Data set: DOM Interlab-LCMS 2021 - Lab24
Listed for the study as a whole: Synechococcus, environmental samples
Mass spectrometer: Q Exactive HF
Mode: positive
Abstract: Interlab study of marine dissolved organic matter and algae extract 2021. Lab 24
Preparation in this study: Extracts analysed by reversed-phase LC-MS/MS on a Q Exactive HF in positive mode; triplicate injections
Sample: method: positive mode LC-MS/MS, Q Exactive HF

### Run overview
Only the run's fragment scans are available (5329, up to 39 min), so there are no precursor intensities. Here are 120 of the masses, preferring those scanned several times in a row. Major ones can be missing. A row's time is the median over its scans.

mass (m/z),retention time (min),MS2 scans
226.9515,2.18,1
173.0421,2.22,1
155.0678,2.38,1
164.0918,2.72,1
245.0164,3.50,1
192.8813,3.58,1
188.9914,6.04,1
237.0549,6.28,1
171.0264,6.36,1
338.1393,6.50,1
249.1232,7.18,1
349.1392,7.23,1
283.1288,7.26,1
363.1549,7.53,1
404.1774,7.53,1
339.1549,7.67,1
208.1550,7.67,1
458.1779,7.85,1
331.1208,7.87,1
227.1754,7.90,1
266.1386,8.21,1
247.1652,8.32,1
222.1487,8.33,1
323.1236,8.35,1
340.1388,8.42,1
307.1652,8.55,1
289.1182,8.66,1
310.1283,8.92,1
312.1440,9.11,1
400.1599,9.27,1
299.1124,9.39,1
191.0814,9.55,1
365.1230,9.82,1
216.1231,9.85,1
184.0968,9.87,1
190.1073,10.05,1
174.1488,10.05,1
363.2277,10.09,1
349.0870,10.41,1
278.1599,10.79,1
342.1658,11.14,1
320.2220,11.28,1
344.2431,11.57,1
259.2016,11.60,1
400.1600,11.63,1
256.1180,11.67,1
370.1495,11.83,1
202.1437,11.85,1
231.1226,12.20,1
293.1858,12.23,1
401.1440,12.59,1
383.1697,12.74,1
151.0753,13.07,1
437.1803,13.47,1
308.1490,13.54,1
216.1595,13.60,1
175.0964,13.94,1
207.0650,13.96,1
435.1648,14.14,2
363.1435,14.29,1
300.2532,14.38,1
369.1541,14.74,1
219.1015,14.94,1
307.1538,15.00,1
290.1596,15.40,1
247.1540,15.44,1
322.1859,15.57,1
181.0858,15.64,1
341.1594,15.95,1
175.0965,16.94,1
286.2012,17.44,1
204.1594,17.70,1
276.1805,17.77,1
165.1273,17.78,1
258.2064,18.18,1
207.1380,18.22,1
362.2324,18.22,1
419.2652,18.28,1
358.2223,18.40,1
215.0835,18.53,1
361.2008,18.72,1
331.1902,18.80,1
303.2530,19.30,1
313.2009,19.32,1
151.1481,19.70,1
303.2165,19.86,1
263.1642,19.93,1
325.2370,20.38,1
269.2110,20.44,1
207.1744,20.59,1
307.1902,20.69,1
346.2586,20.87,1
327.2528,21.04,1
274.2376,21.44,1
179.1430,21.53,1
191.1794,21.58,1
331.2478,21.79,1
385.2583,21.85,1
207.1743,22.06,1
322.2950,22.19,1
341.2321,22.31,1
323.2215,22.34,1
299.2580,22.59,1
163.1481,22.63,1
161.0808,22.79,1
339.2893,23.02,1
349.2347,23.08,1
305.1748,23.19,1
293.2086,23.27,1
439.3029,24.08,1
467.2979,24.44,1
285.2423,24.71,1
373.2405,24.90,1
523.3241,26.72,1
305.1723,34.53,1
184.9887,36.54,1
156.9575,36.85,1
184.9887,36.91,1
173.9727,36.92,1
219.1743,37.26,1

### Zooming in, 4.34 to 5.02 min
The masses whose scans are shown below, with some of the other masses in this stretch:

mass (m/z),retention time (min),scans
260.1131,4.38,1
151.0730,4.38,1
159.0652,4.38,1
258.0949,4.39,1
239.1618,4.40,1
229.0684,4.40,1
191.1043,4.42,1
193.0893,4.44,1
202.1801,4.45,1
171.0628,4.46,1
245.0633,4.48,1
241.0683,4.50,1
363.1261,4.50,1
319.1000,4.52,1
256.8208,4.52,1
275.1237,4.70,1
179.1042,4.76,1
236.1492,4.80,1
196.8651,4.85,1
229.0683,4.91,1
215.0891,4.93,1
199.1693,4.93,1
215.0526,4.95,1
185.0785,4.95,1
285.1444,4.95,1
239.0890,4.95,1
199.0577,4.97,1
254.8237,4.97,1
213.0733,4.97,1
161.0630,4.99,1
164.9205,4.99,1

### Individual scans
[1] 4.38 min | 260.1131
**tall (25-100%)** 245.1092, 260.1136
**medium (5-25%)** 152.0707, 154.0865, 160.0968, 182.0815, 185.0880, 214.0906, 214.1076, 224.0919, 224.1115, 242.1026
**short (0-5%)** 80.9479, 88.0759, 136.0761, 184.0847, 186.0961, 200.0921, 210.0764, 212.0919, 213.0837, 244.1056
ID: Precursor loses H2O to 242.1026, 2 H2O to 224.0919, CH2O2 to 214.1076, C2H4O2 to 200.0921. Ion C11H18NO6+, likely [M+H]+ of C11H17NO6; structure open.

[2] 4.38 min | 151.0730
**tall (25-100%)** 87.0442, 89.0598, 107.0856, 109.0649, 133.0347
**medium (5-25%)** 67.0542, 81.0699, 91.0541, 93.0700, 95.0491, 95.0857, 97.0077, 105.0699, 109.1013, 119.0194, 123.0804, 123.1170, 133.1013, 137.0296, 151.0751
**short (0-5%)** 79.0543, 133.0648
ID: The ion is C9H11O2+.

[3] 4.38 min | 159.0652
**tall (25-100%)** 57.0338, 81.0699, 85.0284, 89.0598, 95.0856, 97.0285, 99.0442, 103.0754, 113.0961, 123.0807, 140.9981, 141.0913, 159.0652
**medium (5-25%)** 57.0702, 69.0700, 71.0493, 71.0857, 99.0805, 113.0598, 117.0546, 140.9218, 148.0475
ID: Precursor loses C2H2O to 117.0546, CH2O2 to 113.0598, C2H4O2 to 99.0442. Ion C7H11O4+, likely [M+H]+ of C7H10O4; structure open.

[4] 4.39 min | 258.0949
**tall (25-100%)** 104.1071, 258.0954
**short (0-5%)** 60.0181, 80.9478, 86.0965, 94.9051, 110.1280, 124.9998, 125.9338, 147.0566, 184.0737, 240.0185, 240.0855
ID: [M+Na]+ of C9H17NO6; a weak lead is Methyl 2-acetamido-2-deoxy-glucopyranoside, COC1OC(CO)C(O)C(O)C1NC(C)=O or something close to it. Likely class: Organooxygen compounds. Another ion of the same compound would help confirm this.

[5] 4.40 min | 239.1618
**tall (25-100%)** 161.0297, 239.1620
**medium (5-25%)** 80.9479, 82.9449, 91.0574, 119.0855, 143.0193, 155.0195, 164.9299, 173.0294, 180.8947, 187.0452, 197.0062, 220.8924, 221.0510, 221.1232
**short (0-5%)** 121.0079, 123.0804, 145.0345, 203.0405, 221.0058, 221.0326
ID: Best ion formula, uncertain: C12H24NaO3+. Another ion of the same compound would help confirm this.

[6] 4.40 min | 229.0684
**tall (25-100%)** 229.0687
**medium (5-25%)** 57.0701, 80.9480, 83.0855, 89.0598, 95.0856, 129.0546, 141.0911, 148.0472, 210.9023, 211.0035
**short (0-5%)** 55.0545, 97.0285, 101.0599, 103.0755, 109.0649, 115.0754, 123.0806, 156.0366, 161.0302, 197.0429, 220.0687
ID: Precursor loses CH4O to 197.0429. Ion C8H14NaO6+, likely [M+Na]+ of C8H14O6; structure open.

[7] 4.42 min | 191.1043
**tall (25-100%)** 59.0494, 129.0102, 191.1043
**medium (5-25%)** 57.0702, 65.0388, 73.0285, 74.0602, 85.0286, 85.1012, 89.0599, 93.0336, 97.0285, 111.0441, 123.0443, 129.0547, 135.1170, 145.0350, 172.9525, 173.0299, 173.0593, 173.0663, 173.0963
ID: Best ion formula, uncertain: C10H16NaO2+.

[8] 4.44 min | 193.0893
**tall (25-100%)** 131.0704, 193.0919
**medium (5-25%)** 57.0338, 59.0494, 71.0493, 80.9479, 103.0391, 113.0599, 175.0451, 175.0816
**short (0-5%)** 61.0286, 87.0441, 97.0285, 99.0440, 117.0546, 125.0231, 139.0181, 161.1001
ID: Fragments with one fitting formula: 131.0704 C6H11O3+, 103.0391 C4H7O3+, 71.0493 C4H7O+, 59.0494 C3H7O+, 57.0338 C3H5O+. Formula candidates: C8H17O3S+, score 0.82. The first would be C8H16O3S as [M+H]+. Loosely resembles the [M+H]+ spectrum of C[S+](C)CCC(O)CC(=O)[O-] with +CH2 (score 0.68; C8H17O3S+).

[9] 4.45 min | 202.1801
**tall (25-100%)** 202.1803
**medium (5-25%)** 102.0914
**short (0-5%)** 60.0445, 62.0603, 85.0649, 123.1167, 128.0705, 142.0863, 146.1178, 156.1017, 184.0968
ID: Likely 4-Hydroxy-1-(2-hydroxyethyl)-2,2,6,6-tetramethylpiperidine, CC1(C)CC(O)CC(C)(C)N1CCO (C11H23NO2, [M+H]+). Likely class: Piperidines.
Chance of each structure for C11H23NO2 [M+H]+: 4-Hydroxy-1-(2-hydroxyethyl)-2,2,6,6-tetramethylpiperidine, CC1(C)CC(O)CC(C)(C)N1CCO: 78%; 1-(2-hydroxyethyl)-2,2,5,6-tetramethylpiperidin-4-ol, CC1C(O)CC(C)(C)N(CCO)C1C: 4%; 1-(2-hydroxyethyl)-2,2,5,5-tetramethylpiperidin-4-ol, CC1(C)CN(CCO)C(C)(C)CC1O: 4%; something else: 14%

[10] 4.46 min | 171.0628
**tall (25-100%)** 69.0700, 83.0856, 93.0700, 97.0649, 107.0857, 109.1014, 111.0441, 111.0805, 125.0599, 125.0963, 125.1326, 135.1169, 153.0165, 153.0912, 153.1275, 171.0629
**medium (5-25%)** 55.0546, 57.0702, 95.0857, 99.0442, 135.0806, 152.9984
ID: Ion C6H12NaO4+, likely [M+Na]+ of C6H12O4; structure open.

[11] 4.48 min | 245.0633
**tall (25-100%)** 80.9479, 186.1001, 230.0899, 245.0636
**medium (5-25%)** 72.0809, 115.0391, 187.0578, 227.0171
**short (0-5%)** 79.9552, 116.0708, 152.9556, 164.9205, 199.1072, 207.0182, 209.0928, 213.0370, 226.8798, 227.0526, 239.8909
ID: Fragments with one fitting formula: 115.0391 C5H7O3+.

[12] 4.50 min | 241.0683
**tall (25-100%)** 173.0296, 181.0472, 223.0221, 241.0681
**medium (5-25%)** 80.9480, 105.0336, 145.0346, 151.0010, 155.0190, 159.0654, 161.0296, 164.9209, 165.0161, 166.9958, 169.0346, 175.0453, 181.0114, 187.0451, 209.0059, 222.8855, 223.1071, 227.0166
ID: Precursor loses C2H4O2 to 181.0472. The ion is C9H14NaO6+.

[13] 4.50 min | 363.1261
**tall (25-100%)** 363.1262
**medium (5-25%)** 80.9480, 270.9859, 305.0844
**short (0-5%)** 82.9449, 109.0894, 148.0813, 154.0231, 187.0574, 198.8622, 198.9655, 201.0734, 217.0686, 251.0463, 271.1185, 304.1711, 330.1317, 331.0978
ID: Precursor loses C6H10O4 to 217.0686, C6H10O5 to 201.0734. Ion C13H24NaO10+, likely [M+Na]+ of C13H24O10; structure open.

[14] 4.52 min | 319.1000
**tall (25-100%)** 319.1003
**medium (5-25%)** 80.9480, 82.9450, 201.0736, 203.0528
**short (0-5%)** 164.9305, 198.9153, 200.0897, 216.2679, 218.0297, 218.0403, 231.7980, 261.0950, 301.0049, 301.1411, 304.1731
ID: Ion C11H20NaO9+, likely [M+Na]+ of C11H20O9; structure open.

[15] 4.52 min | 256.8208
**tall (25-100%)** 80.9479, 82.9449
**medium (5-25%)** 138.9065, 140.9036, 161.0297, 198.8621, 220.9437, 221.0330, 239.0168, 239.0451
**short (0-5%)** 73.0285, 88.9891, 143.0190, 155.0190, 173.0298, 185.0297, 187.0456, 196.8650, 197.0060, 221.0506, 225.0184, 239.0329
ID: Reads as inorganic or metal-containing ion.

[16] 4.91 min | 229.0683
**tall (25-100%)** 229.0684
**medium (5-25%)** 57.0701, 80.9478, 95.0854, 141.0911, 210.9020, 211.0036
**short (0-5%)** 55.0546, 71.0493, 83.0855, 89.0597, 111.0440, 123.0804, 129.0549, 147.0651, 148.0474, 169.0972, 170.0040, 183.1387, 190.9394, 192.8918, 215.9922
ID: Best ion formula, uncertain: C8H14NaO6+.

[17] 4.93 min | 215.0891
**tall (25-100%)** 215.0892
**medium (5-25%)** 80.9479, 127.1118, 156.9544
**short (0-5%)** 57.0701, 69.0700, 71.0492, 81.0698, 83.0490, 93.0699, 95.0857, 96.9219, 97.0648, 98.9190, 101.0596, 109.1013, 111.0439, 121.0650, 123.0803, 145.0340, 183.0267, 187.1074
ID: Best ion formula, uncertain: C8H16NaO5+. The call may need more than this one scan.

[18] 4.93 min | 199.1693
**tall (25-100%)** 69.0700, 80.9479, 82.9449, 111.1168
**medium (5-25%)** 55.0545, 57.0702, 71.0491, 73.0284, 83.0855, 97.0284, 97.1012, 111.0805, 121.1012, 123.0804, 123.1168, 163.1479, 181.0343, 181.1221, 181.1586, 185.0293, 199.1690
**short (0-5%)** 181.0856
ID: The ion is C12H23O2+.

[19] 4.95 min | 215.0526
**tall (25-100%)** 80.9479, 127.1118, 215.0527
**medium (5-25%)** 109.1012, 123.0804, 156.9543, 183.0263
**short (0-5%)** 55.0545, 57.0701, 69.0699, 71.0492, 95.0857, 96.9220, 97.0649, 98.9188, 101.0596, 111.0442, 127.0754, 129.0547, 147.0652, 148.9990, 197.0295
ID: Best ion formula, uncertain: C7H12NaO6+.

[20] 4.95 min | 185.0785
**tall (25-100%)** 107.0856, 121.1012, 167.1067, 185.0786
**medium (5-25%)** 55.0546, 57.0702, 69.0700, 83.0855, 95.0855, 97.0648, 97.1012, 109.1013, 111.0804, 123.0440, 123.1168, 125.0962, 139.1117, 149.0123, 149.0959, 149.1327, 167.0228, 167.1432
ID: Best ion formula, uncertain: C7H14NaO4+.

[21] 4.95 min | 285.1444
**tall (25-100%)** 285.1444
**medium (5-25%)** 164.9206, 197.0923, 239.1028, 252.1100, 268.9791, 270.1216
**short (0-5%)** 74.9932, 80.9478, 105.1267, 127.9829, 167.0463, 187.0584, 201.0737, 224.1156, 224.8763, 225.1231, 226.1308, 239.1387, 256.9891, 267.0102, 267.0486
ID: Precursor loses CH2O2 to 239.1387, C2H6O to 239.1028, C2H4O2 to 225.1231. [M+H]+ of C13H20N2O5; best candidate, uncertain: Palythene, CC=CNC1=C(OC)C(=NCC(=O)O)CC(O)(CO)C1.
Chance of each structure for C13H20N2O5 [M+H]+: Palythene, CC=CNC1=C(OC)C(=NCC(=O)O)CC(O)(CO)C1: 56%; something else: 44%

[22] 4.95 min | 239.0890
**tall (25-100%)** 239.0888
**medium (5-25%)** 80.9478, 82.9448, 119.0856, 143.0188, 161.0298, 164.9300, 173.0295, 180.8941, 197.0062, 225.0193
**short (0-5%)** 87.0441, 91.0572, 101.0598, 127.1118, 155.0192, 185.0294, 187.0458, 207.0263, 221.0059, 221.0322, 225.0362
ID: Best ion formula, uncertain: C10H16NaO5+. Another ion of the same compound would help confirm this.

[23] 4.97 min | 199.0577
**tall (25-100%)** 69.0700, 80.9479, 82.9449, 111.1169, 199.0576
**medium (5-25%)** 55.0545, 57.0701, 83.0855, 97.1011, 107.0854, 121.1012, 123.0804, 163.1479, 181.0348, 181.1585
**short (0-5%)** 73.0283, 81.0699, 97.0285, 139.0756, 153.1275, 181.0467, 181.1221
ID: Best ion formula, uncertain: C7H12NaO5+. Some main peaks are unassigned, so the spectrum may be mixed.

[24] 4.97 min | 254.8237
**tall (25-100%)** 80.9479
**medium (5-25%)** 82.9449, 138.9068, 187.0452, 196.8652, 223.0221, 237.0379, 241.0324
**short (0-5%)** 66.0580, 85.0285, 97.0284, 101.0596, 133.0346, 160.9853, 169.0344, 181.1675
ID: Reads as inorganic or metal-containing ion.

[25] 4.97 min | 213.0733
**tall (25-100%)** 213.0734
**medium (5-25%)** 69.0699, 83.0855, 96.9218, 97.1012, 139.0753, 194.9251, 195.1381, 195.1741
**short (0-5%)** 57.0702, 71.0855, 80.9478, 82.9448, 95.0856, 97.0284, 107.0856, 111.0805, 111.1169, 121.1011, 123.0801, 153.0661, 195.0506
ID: Best ion formula, uncertain: C8H14NaO5+.

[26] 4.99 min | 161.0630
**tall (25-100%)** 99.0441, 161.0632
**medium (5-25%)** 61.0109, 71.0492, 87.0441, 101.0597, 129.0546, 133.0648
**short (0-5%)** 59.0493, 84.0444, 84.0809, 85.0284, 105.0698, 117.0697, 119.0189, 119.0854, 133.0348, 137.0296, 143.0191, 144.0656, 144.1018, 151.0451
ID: Best ion formula, uncertain: C7H13O2S+. The call may need more than this one scan.

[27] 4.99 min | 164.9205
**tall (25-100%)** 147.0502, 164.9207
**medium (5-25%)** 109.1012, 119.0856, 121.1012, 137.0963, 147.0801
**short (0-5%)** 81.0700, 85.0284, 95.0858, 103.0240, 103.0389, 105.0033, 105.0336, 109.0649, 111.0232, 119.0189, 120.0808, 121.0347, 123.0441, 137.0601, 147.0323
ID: No confident match or formula.

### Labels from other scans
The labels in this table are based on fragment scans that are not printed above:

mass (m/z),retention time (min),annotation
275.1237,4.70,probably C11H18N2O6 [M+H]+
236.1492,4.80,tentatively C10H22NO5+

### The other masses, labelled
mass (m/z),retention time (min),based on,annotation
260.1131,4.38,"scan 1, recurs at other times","probably C11H17NO6 [M+H]+ (perhaps background, or a peak's tail)"
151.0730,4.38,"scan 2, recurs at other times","C9H11O2+ (perhaps background, or a peak's tail)"
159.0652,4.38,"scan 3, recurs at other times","probably C7H10O4 [M+H]+ (perhaps background, or a peak's tail)"
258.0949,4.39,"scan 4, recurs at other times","tentatively Methyl 2-acetamido-2-deoxy-glucopyranoside or an isomer, C9H17NO6 [M+Na]+ (perhaps background, or a peak's tail)"
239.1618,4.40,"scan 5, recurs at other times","tentatively C12H24NaO3+ (perhaps background, or a peak's tail)"
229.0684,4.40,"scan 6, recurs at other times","probably C8H14O6 [M+Na]+ (perhaps background, or a peak's tail)"
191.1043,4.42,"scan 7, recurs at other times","tentatively C10H16NaO2+ (perhaps background, or a peak's tail)"
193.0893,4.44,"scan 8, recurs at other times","no label (perhaps background, or a peak's tail)"
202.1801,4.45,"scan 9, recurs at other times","likely 4-Hydroxy-1-(2-hydroxyethyl)-2,2,6,6-tetramethylpiperidine, C11H23NO2 [M+H]+, usually a lab contaminant (perhaps background, or a peak's tail)"
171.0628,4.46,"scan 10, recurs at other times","probably C6H12O4 [M+Na]+ (perhaps background, or a peak's tail)"
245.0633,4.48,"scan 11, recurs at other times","no label (perhaps background, or a peak's tail)"
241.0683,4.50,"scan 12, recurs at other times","probably C9H14NaO6+ (perhaps background, or a peak's tail)"
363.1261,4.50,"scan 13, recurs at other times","probably C13H24O10 [M+Na]+ (perhaps background, or a peak's tail)"
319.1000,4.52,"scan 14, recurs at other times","probably C11H20O9 [M+Na]+ (perhaps background, or a peak's tail)"
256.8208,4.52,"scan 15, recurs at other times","probably an inorganic or metal-containing ion (perhaps background, or a peak's tail)"
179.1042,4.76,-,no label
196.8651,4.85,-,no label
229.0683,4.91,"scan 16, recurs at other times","tentatively C8H14NaO6+ (perhaps background, or a peak's tail)"
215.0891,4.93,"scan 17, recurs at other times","tentatively C8H16NaO5+ (perhaps background, or a peak's tail)"
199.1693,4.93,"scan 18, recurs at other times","probably C12H23O2+ (perhaps background, or a peak's tail)"
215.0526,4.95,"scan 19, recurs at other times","tentatively C7H12NaO6+ (perhaps background, or a peak's tail)"
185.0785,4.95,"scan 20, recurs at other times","tentatively C7H14NaO4+ (perhaps background, or a peak's tail)"
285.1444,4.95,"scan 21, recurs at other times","tentatively Palythene, C13H20N2O5 [M+H]+ (perhaps background, or a peak's tail)"
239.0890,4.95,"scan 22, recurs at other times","tentatively C10H16NaO5+ (perhaps background, or a peak's tail)"
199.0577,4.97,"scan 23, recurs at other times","tentatively C7H12NaO5+ (the spectrum may be mixed) (perhaps background, or a peak's tail)"
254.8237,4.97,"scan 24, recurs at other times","probably an inorganic or metal-containing ion (perhaps background, or a peak's tail)"
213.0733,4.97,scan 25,tentatively C8H14NaO5+
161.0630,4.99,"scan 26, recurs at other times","tentatively C7H13O2S+ (perhaps background, or a peak's tail)"
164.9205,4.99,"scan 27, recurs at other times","no label (perhaps background, or a peak's tail)"